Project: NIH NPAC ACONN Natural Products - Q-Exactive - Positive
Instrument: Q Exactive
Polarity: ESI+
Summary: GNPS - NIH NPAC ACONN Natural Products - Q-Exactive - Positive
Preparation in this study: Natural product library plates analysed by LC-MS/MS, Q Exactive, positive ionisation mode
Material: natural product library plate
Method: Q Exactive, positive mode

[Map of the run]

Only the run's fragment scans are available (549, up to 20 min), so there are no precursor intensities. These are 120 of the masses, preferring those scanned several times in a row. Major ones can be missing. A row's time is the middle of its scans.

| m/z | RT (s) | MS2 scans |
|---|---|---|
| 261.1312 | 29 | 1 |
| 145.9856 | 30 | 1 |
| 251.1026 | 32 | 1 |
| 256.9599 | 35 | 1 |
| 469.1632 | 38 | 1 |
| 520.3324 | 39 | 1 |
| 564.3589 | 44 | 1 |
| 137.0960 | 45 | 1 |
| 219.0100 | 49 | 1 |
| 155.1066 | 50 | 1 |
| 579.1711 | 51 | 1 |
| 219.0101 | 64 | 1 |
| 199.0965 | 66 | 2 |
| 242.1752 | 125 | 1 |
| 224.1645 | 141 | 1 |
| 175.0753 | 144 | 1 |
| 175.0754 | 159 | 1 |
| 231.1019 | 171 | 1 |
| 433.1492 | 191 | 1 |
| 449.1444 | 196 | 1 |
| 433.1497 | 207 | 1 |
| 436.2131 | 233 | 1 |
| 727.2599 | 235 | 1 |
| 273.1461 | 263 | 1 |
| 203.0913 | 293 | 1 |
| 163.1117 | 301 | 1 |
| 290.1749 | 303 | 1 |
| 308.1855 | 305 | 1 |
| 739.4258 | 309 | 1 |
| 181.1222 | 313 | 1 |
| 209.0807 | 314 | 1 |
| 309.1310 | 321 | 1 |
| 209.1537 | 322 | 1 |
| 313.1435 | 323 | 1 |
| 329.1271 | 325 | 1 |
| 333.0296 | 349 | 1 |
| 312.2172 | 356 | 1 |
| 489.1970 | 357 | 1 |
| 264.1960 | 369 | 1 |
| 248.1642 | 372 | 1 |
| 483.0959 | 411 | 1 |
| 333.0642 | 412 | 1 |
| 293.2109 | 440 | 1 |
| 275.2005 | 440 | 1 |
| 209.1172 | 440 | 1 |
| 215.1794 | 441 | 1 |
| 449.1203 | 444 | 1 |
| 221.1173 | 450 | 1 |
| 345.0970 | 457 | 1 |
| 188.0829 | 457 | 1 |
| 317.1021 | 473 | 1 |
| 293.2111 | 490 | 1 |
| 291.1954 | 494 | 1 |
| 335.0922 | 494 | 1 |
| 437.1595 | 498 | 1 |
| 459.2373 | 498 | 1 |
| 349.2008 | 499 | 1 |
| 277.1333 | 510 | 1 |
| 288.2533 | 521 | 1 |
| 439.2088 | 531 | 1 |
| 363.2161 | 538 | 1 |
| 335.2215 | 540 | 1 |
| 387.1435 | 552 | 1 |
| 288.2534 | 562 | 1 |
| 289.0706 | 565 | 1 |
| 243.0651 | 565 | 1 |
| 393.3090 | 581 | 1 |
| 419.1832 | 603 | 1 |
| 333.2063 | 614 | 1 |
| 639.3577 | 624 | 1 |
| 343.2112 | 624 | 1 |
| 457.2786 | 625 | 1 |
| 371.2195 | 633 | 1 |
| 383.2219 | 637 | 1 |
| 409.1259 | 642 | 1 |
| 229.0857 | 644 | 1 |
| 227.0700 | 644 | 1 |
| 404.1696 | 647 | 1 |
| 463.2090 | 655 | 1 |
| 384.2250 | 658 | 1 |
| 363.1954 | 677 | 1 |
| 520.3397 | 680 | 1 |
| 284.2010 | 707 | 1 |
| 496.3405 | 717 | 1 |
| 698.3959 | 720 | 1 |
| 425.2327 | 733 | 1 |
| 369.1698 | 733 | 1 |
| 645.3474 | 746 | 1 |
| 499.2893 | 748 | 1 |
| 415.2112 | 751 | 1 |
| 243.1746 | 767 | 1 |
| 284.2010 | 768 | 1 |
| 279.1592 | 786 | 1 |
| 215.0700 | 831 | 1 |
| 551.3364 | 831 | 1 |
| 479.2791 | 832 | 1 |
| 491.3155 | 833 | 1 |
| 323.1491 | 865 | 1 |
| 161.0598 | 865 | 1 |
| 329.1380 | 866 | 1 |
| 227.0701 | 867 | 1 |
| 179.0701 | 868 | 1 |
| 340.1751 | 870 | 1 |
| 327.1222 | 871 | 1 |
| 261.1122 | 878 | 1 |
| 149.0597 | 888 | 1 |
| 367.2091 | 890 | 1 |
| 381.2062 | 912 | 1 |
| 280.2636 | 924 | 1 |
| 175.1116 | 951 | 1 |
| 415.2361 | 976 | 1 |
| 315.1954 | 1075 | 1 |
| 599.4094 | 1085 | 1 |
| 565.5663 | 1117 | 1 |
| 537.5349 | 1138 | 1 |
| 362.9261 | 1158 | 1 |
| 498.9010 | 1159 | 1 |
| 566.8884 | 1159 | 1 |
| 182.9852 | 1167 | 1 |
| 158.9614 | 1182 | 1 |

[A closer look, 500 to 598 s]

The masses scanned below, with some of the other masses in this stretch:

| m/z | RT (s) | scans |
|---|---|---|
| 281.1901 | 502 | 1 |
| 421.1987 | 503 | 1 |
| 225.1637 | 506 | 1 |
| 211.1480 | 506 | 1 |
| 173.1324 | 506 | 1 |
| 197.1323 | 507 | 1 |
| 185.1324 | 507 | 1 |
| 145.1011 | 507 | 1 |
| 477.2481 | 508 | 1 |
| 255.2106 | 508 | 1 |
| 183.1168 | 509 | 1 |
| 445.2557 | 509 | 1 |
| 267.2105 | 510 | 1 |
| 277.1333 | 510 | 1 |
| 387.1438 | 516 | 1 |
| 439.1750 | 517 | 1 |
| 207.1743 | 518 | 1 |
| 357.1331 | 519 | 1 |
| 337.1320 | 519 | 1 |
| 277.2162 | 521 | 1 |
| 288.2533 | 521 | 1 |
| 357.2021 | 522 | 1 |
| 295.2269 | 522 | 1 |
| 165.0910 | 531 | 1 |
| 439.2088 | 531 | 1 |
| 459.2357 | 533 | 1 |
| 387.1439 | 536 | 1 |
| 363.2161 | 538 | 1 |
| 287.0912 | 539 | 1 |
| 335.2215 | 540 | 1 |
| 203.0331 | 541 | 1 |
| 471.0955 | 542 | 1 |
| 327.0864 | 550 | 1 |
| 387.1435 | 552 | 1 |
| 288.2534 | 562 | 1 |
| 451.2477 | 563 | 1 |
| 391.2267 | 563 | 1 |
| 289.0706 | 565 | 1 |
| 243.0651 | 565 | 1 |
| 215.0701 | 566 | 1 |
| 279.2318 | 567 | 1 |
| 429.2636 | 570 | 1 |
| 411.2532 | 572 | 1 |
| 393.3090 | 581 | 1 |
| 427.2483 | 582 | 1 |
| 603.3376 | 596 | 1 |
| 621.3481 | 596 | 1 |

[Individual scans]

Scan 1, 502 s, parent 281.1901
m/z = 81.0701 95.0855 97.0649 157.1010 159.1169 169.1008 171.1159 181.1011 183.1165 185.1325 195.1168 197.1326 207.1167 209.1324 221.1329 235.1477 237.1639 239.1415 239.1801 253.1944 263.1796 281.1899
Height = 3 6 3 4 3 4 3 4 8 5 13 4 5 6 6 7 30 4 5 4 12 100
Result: The ion is C20H25O+. Confidence 0.99.
Peak formulas, by exact mass: 81.0701 C6H9+; 95.0855 C7H11+; 97.0649 C6H9O+; 157.1010 C12H13+; 159.1169 C12H15+; 169.1008 C13H13+; 171.1159 C13H15+; 181.1011 C14H13+; 183.1165 C14H15+ (loss of C6H10O); 185.1325 C14H17+ (loss of C6H8O); 195.1168 C15H15+ (loss of C5H10O); 197.1326 C15H17+ (loss of C5H8O); 207.1167 C16H15+ (loss of C4H10O); 209.1324 C16H17+ (loss of C4H8O); 221.1329 C17H17+ (loss of C3H8O); 235.1477 C18H19+ (loss of C2H6O); 237.1639 C18H21+ (loss of C2H4O); 239.1801 C18H23+ (loss of C2H2O); 253.1944 C19H25+ (loss of CO); 263.1796 C20H23+ (loss of H2O); 281.1899 precursor

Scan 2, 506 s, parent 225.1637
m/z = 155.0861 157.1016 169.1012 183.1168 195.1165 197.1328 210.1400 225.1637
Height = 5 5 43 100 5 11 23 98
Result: The ion is C17H21+. Confidence 1.00.
Peak formulas, by exact mass: 155.0861 C12H11+ (loss of C5H10); 157.1016 C12H13+ (loss of C5H8); 169.1012 C13H13+ (loss of C4H8); 183.1168 C14H15+ (loss of C3H6); 195.1165 C15H15+ (loss of C2H6); 197.1328 C15H17+ (loss of C2H4); 210.1400 C16H18+•; 225.1637 precursor

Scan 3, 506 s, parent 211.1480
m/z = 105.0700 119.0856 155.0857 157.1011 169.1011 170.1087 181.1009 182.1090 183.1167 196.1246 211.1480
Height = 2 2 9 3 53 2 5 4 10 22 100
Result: The ion is C16H19+. Confidence 1.00.
Peak formulas, by exact mass: 105.0700 C8H9+; 119.0856 C9H11+ (loss of C7H8); 155.0857 C12H11+ (loss of C4H8); 157.1011 C12H13+ (loss of C4H6); 169.1011 C13H13+ (loss of C3H6); 181.1009 C14H13+ (loss of C2H6); 183.1167 C14H15+ (loss of C2H4); 196.1246 C15H16+•; 211.1480 precursor

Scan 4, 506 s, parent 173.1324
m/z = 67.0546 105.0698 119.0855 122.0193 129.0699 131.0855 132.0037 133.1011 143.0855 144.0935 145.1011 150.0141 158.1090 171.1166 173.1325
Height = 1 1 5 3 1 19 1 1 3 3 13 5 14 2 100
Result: The ion is C13H17+. Confidence 1.00.
Peak formulas, by exact mass: 67.0546 C5H7+; 105.0698 C8H9+ (loss of C5H8); 119.0855 C9H11+ (loss of C4H6); 129.0699 C10H9+ (loss of C3H8); 131.0855 C10H11+ (loss of C3H6); 133.1011 C10H13+ (loss of C3H4); 143.0855 C11H11+ (loss of C2H6); 144.0935 C11H12+•; 145.1011 C11H13+ (loss of C2H4); 158.1090 C12H14+•; 173.1325 precursor

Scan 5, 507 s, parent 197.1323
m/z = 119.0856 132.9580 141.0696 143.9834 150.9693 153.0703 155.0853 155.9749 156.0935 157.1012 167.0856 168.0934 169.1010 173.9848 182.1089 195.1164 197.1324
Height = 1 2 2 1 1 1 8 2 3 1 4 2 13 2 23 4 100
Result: The ion is C15H17+. Confidence 1.00.
Peak formulas, by exact mass: 119.0856 C9H11+ (loss of C6H6); 141.0696 C11H9+ (loss of C4H8); 153.0703 C12H9+ (loss of C3H8); 155.0853 C12H11+ (loss of C3H6); 156.0935 C12H12+•; 157.1012 C12H13+ (loss of C3H4); 167.0856 C13H11+ (loss of C2H6); 169.1010 C13H13+ (loss of C2H4); 182.1089 C14H14+•; 197.1324 precursor

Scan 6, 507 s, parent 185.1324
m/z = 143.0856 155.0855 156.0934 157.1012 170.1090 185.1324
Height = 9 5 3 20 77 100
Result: The ion is C14H17+. Confidence 1.00.
Peak formulas, by exact mass: 143.0856 C11H11+ (loss of C3H6); 155.0855 C12H11+ (loss of C2H6); 157.1012 C12H13+ (loss of C2H4); 170.1090 C13H14+•; 185.1324 precursor

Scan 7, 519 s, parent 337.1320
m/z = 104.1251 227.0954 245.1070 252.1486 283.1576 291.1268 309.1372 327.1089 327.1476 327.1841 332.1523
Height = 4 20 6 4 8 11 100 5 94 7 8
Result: Precursor loses CO to 309.1372, CH2O2 to 291.1268. No formula scored well. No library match.

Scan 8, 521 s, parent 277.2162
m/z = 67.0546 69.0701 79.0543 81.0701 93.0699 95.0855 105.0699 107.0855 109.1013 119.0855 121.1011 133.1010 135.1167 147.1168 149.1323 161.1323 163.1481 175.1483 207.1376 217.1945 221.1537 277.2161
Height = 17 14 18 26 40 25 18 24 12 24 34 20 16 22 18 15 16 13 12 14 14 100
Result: The ion is C18H29O2+. Confidence 1.00.
Peak formulas, by exact mass: 67.0546 C5H7+; 69.0701 C5H9+; 79.0543 C6H7+; 81.0701 C6H9+; 93.0699 C7H9+; 95.0855 C7H11+; 105.0699 C8H9+; 107.0855 C8H11+; 109.1013 C8H13+; 119.0855 C9H11+; 121.1011 C9H13+; 133.1010 C10H13+; 135.1167 C10H15+; 147.1168 C11H15+; 149.1323 C11H17+; 161.1323 C12H17+; 163.1481 C12H19+; 175.1483 C13H19+; 207.1376 C13H19O2+ (loss of C5H10); 217.1945 C16H25+ (loss of C2H4O2); 221.1537 C14H21O2+ (loss of C4H8); 277.2161 precursor

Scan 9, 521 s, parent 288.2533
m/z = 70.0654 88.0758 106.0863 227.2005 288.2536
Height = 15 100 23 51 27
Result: Level 2: Lauryl diethanolamide | C16H33NO3 | [M+H]+ | CCCCCCCCCCCC(=O)N(CCO)CCO Branching and double-bond position are not determined by this spectrum. (Fatty Acyls).
Peak formulas, by exact mass: 70.0654 C4H8N+; 88.0758 C4H10NO+; 106.0863 C4H12NO2+; 227.2005 C14H27O2+ (loss of C2H7NO); 288.2536 precursor

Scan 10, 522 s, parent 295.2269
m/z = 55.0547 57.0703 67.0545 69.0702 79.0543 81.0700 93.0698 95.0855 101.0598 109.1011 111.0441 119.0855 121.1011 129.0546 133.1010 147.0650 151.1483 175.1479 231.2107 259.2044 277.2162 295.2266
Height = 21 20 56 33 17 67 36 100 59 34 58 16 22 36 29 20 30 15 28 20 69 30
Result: A weak lead: FA 18:3;O, C18H30O3, [M+H]+. Confidence 0.60.
Peak formulas, by exact mass: 55.0547 C4H7+; 57.0703 C4H9+; 67.0545 C5H7+; 69.0702 C5H9+; 79.0543 C6H7+; 81.0700 C6H9+; 93.0698 C7H9+; 95.0855 C7H11+; 101.0598 C5H9O2+; 109.1011 C8H13+; 111.0441 C6H7O2+; 119.0855 C9H11+; 121.1011 C9H13+; 129.0546 C6H9O3+; 133.1010 C10H13+; 151.1483 C11H19+; 175.1479 C13H19+; 231.2107 C17H27+ (loss of CH2O2 + H2O); 277.2162 C18H29O2+ (loss of H2O); 295.2266 precursor

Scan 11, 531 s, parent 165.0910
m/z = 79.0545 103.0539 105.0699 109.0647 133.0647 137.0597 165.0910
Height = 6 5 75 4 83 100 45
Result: The ion is C10H13O2+. Confidence 1.00. Class: Phenols.
Peak formulas, by exact mass: 79.0545 C6H7+ (loss of C4H6O2); 103.0539 C8H7+ (loss of C2H6O2); 105.0699 C8H9+ (loss of C2H4O2); 109.0647 C7H9O+ (loss of C3H4O); 133.0647 C9H9O+ (loss of CH4O); 137.0597 C8H9O2+ (loss of C2H4); 165.0910 precursor

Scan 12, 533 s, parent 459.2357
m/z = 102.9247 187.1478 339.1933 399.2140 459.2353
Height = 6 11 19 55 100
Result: The ion is C24H36NaO7+. Confidence 0.99.
Peak formulas, by exact mass: 187.1478 C14H19+; 339.1933 C20H28NaO3+; 399.2140 C22H32NaO5+ (loss of C2H4O2); 459.2353 precursor
Structure candidates for C24H36O7 [M+Na]+, most likely first: 0.23 CC(=O)OC1CC2C(C)C(=O)C3(C(O)CC4C(C)(C)CCC(OC(C)=O)C4(C)C13)C2O; 0.06 inflexarabdonin A, C=C1C2CC(OC(C)=O)C3C(C2)(CC(O)C2C(C)(C)C(OC(C)=O)CC(O)C23C)C1O; 0.71 not listed

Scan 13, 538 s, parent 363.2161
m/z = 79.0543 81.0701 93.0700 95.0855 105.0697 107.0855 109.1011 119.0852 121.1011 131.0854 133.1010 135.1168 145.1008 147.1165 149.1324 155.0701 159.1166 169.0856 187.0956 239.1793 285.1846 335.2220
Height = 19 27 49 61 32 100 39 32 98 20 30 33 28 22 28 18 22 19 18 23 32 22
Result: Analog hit: FA 18:3;O | [M+H-H2O]+ | delta +86.0004 | +C3H2O3. That gives C21H31O5+. Treat the relationship as a lead only.
Peak formulas, by exact mass: 79.0543 C6H7+; 81.0701 C6H9+; 93.0700 C7H9+; 95.0855 C7H11+; 105.0697 C8H9+; 107.0855 C8H11+; 109.1011 C8H13+; 119.0852 C9H11+; 121.1011 C9H13+; 131.0854 C10H11+; 133.1010 C10H13+; 135.1168 C10H15+; 145.1008 C11H13+; 147.1165 C11H15+; 149.1324 C11H17+; 155.0701 C8H11O3+; 159.1166 C12H15+; 169.0856 C9H13O3+

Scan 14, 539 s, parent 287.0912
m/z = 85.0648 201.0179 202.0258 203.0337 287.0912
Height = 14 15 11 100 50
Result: Likely formula C16H14O5 ([M+H]+, ion C16H15O5+). Confidence 0.92. Class: Coumarins and derivatives.
Peak formulas, by exact mass: 85.0648 C5H9O+; 202.0258 C11H6O4+•; 203.0337 C11H7O4+ (loss of C5H8O); 287.0912 precursor
Structure candidates, most likely first: 0.27 Heraclenin, CC1(C)OC1COc1c2occc2cc2ccc(=O)oc12 as [M+H]+; 0.07 HY-N3480, C=C(C)C(O)COc1c2occc2cc2ccc(=O)oc12 as [M+H]+; 0.05 Heraclenol, CC(C)(O)C(O)COc1c2occc2cc2ccc(=O)oc12 as [M+H-H2O]+; 0.61 not listed

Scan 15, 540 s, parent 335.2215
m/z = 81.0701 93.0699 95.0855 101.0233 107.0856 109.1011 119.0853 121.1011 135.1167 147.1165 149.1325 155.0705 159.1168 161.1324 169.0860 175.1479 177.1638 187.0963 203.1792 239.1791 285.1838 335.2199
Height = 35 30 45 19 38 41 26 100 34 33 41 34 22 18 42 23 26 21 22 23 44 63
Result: The ion is C20H31O4+. Confidence 0.99.
Peak formulas, by exact mass: 81.0701 C6H9+; 93.0699 C7H9+; 95.0855 C7H11+; 101.0233 C4H5O3+; 107.0856 C8H11+; 109.1011 C8H13+; 119.0853 C9H11+; 121.1011 C9H13+; 135.1167 C10H15+; 147.1165 C11H15+; 149.1325 C11H17+; 155.0705 C8H11O3+; 159.1168 C12H15+; 161.1324 C12H17+; 169.0860 C9H13O3+; 175.1479 C13H19+; 177.1638 C13H21+; 187.0963 C9H15O4+; 203.1792 C15H23+; 239.1791 C18H23+; 285.1838 C19H25O2+; 335.2199 precursor

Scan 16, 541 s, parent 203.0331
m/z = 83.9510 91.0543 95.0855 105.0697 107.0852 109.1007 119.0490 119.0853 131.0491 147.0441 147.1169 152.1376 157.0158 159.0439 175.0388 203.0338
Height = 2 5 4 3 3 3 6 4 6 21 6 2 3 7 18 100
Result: Likely formula C11H6O4 ([M+H]+, ion C11H7O4+). Confidence 0.94. Class: Coumarins and derivatives.
Peak formulas, by exact mass: 119.0490 C8H7O+ (loss of C3O3); 131.0491 C9H7O+ (loss of C2O3); 147.0441 C9H7O2+ (loss of C2O2); 159.0439 C10H7O2+ (loss of CO2); 175.0388 C10H7O3+ (loss of CO); 203.0338 precursor
Structure candidates for C11H6O4 [M+H]+, most likely first: 0.10 Bergaptol, O=c1ccc2c(O)c3ccoc3cc2o1; 0.09 Isobergaptol, O=c1ccc2c(O)cc3occc3c2o1; 0.07 O=c1ccc2cc3c(cc2o1)OC1OC31; 0.03 Heratomol, O=c1ccc2cc(O)c3occc3c2o1; 0.71 not listed

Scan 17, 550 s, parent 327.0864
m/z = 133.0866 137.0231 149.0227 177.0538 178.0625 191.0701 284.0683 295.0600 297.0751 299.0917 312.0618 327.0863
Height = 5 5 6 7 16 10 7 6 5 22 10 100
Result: The ion is C18H15O6+. Confidence 0.99. Class: Isoflavonoids.
Peak formulas, by exact mass: 137.0231 C7H5O3+; 149.0227 C8H5O3+; 177.0538 C10H9O3+; 178.0625 C10H10O3+•; 191.0701 C11H11O3+; 284.0683 C16H12O5+•; 295.0600 C17H11O5+ (loss of CH4O); 297.0751 C17H13O5+ (loss of CH2O); 299.0917 C17H15O5+ (loss of CO); 312.0618 C17H12O6+•; 327.0863 precursor

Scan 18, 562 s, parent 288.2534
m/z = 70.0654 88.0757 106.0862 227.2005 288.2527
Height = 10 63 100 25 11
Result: Neutral formula C16H33NO3 ([M+H]+); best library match Lauryl diethanolamide, SMILES CCCCCCCCCCCC(=O)N(CCO)CCO. The spectrum does not place double bonds or branches. Class: Lipids and lipid-like molecules / Fatty Acyls.
Peak formulas, by exact mass: 70.0654 C4H8N+; 88.0757 C4H10NO+; 106.0862 C4H12NO2+; 227.2005 C14H27O2+ (loss of C2H7NO); 288.2527 precursor

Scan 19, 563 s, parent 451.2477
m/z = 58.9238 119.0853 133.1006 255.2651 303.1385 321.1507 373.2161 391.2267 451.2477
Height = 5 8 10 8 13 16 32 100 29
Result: Tentative composition C28H35O5+. Confidence 0.82.
Peak formulas, by exact mass: 119.0853 C9H11+; 133.1006 C10H13+; 303.1385 C21H19O2+; 373.2161 C26H29O2+ (loss of C2H6O3); 391.2267 C26H31O3+ (loss of C2H4O2); 451.2477 precursor

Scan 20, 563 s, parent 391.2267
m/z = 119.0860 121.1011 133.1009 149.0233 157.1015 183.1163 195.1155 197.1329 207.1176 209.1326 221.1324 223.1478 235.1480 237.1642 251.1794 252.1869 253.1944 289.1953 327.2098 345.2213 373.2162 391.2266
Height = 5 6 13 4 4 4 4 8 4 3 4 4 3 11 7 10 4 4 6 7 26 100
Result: The ion is C26H31O3+. Confidence 0.97.
Peak formulas, by exact mass: 119.0860 C9H11+; 121.1011 C9H13+; 133.1009 C10H13+; 149.0233 C8H5O3+; 157.1015 C12H13+; 183.1163 C14H15+; 197.1329 C15H17+; 207.1176 C16H15+; 209.1326 C16H17+; 221.1324 C17H17+; 223.1478 C17H19+; 235.1480 C18H19+; 237.1642 C18H21+; 251.1794 C19H23+; 252.1869 C19H24+•; 253.1944 C19H25+; 289.1953 C22H25+; 327.2098 C25H27+ (loss of CH2O2 + H2O); 345.2213 C25H29O+ (loss of CH2O2); 373.2162 C26H29O2+ (loss of H2O); 391.2266 precursor

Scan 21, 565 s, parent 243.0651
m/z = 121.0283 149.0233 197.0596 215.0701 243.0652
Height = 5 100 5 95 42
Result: The ion is C14H11O4+. Confidence 1.00.
Peak formulas, by exact mass: 121.0283 C7H5O2+; 149.0233 C8H5O3+ (loss of C6H6O); 197.0596 C13H9O2+ (loss of CH2O2); 215.0701 C13H11O3+ (loss of CO); 243.0652 precursor

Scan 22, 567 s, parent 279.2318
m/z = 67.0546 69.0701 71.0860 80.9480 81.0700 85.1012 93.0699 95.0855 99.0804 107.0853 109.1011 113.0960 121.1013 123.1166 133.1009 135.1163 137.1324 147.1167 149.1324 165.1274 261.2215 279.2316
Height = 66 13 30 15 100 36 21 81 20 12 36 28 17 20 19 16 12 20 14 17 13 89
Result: The ion is C18H31O2+. Confidence 1.00. Class: Fatty Acyls.
Peak formulas, by exact mass: 67.0546 C5H7+; 69.0701 C5H9+; 71.0860 C5H11+; 81.0700 C6H9+; 85.1012 C6H13+; 93.0699 C7H9+; 95.0855 C7H11+; 99.0804 C6H11O+; 107.0853 C8H11+; 109.1011 C8H13+; 113.0960 C7H13O+; 121.1013 C9H13+; 123.1166 C9H15+; 133.1009 C10H13+; 135.1163 C10H15+; 137.1324 C10H17+; 147.1167 C11H15+; 149.1324 C11H17+; 165.1274 C11H17O+; 261.2215 C18H29O+ (loss of H2O); 279.2316 precursor

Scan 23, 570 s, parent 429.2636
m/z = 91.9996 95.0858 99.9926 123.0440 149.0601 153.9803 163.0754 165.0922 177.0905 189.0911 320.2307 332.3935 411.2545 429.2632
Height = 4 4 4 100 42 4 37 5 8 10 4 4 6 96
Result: Likely formula C26H36O5 ([M+H]+, ion C26H37O5+). Confidence 0.94.
Peak formulas, by exact mass: 95.0858 C7H11+; 123.0440 C7H7O2+; 149.0601 C9H9O2+; 163.0754 C10H11O2+; 177.0905 C11H13O2+; 189.0911 C12H13O2+; 429.2632 precursor

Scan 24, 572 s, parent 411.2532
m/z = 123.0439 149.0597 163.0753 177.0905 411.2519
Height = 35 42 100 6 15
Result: Elutes with scan 23, and the two masses fit one molecule, C26H36O5, as [M+H]+ there and [M+H-H2O]+ here. That would make the ion C26H35O4+.
Peak formulas, by exact mass: 123.0439 C7H7O2+; 149.0597 C9H9O2+; 163.0753 C10H11O2+; 177.0905 C11H13O2+; 411.2519 precursor
Structure candidates for C26H34O4 [M+H]+, most likely first: 0.17 Oc1cc(O)cc(CCC=CCC=CCCCCCCCc2cc(O)cc(O)c2)c1 (in silico); 0.83 not listed

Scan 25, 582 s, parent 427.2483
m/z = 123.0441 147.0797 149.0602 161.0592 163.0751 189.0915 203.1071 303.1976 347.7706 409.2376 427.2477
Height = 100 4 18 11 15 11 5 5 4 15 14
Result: The ion is C26H35O5+. Confidence 0.97.
Peak formulas, by exact mass: 123.0441 C7H7O2+; 147.0797 C10H11O+; 149.0602 C9H9O2+; 161.0592 C10H9O2+; 163.0751 C10H11O2+; 189.0915 C12H13O2+; 203.1071 C13H15O2+; 409.2376 C26H33O4+ (loss of H2O); 427.2477 precursor

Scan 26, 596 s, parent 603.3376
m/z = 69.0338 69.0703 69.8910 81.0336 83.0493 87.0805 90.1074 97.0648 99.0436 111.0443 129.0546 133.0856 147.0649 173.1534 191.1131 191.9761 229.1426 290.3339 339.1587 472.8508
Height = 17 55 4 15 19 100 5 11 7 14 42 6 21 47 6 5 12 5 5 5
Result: Level 2: C30H54O14 | [M+H-2H2O]+ | CCC(C)C(O)C(=O)OC(C(=O)OC(C(=O)OC(C(=O)OCC(O)C(O)C(O)C(O)CO)C(C)CC)C(C)CC)C(C)CC. Belongs to Organic acids and derivatives / Peptidomimetics.
Peak formulas, by exact mass: 69.0338 C4H5O+; 69.0703 C5H9+; 81.0336 C5H5O+; 83.0493 C5H7O+; 87.0805 C5H11O+ (piece *C(O)C(C)CC); 97.0648 C6H9O+; 99.0436 C5H7O2+; 111.0443 C6H7O2+; 129.0546 C6H9O3+; 133.0856 C6H13O3+ (piece *OC(=O)C(O)C(C)CC); 147.0649 C6H11O4+; 173.1534 C10H21O2+; 229.1426 C12H21O4+ (piece *C(=O)C(OC(=O)C(O)C(C)CC)C(C)CC)

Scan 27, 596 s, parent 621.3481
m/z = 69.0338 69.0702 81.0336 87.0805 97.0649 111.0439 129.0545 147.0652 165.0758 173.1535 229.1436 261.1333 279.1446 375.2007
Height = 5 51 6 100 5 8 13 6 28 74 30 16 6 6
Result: Comes out with scan 26, and the two masses fit one molecule, C30H54O14, as [M+H-2H2O]+ there and [M+H-H2O]+ here. The ion is then C30H53O13+.
Peak formulas, by exact mass: 69.0338 C4H5O+; 69.0702 C5H9+; 81.0336 C5H5O+; 87.0805 C5H11O+; 97.0649 C6H9O+; 111.0439 C6H7O2+; 129.0545 C6H9O3+; 147.0652 C6H11O4+; 165.0758 C6H13O5+; 173.1535 C10H21O2+; 229.1436 C12H21O4+; 261.1333 C12H21O6+; 279.1446 C12H23O7+; 375.2007 C18H31O8+

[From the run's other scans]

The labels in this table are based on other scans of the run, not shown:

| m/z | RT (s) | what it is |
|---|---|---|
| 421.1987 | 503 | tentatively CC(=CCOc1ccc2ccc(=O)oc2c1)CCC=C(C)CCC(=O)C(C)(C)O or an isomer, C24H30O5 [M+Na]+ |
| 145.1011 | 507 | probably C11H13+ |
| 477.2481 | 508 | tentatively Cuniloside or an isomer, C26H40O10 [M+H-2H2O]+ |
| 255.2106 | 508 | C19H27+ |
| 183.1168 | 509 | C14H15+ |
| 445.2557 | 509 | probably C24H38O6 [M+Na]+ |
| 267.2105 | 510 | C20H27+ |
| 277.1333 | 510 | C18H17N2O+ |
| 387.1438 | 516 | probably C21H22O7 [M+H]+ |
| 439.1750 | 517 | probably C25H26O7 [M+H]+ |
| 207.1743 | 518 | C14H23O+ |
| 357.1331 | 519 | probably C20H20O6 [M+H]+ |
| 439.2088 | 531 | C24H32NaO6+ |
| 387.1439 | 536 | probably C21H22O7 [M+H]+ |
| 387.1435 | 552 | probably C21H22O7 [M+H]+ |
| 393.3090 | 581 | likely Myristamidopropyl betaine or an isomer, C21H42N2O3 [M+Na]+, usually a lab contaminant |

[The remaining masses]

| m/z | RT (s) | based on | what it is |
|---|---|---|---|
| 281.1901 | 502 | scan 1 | C20H25O+ |
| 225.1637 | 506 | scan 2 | C17H21+ |
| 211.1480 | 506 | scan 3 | C16H19+ |
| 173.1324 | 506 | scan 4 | C13H17+ |
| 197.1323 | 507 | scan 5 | C15H17+ |
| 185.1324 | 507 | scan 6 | C14H17+ |
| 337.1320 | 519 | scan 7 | unlabelled |
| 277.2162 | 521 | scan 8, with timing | probably [M+H-H2O]+ of the molecule that gives 295.2269 (tentatively FA 18:3;O) |
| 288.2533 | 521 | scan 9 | putatively Lauryl diethanolamide or an isomer, C16H33NO3 [M+H]+, usually a lab contaminant |
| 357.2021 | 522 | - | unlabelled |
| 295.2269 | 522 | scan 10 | tentatively FA 18:3;O, C18H30O3 [M+H]+ |
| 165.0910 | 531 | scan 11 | C10H13O2+ |
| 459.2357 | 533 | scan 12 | C24H36NaO7+ |
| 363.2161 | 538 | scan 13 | C21H31O5+ |
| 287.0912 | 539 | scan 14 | probably C16H14O5 [M+H]+ |
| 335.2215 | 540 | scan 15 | C20H31O4+ |
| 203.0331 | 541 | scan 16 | probably C11H6O4 [M+H]+ |
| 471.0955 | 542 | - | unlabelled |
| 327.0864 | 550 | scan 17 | C18H15O6+ |
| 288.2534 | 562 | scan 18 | putatively Lauryl diethanolamide or an isomer, C16H33NO3 [M+H]+, usually a lab contaminant |
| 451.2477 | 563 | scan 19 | tentatively C28H35O5+ |
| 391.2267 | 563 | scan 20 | C26H31O3+ |
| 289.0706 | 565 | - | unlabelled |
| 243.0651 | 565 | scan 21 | C14H11O4+ |
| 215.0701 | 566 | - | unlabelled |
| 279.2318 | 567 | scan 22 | C18H31O2+ |
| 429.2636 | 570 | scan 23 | probably C26H36O5 [M+H]+ |
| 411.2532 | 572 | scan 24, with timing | probably [M+H-H2O]+ of the molecule that gives 429.2636 (C26H36O5) |
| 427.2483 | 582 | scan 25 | C26H35O5+ |
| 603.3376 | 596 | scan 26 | putatively CCC(C)C(O)C(=O)OC(C(=O)OC(C(=O)OC(C(=O)OCC(O)C(O)C(O)C(O)CO)C(C)CC)C(C)CC)C(C)CC, C30H54O14 [M+H-2H2O]+ |
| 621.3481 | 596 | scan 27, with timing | probably [M+H-H2O]+ of the molecule that gives 603.3376 (C30H54O14) |

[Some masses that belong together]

- At 522 s, 2 masses probably come from one molecule, tentatively FA 18:3;O (C18H30O3): 295.2269 [M+H]+ and 277.2162 [M+H-H2O]+.
- At 570 s, 2 masses probably come from one molecule, C26H36O5: 429.2636 [M+H]+ and 411.2532 [M+H-H2O]+.
- At 596 s, 2 masses probably come from one molecule, putatively CCC(C)C(O)C(=O)OC(C(=O)OC(C(=O)OC(C(=O)OCC(O)C(O)C(O)C(O)CO)C(C)CC)C(C)CC)C(C)CC (C30H54O14): 603.3376 [M+H-2H2O]+ and 621.3481 [M+H-H2O]+.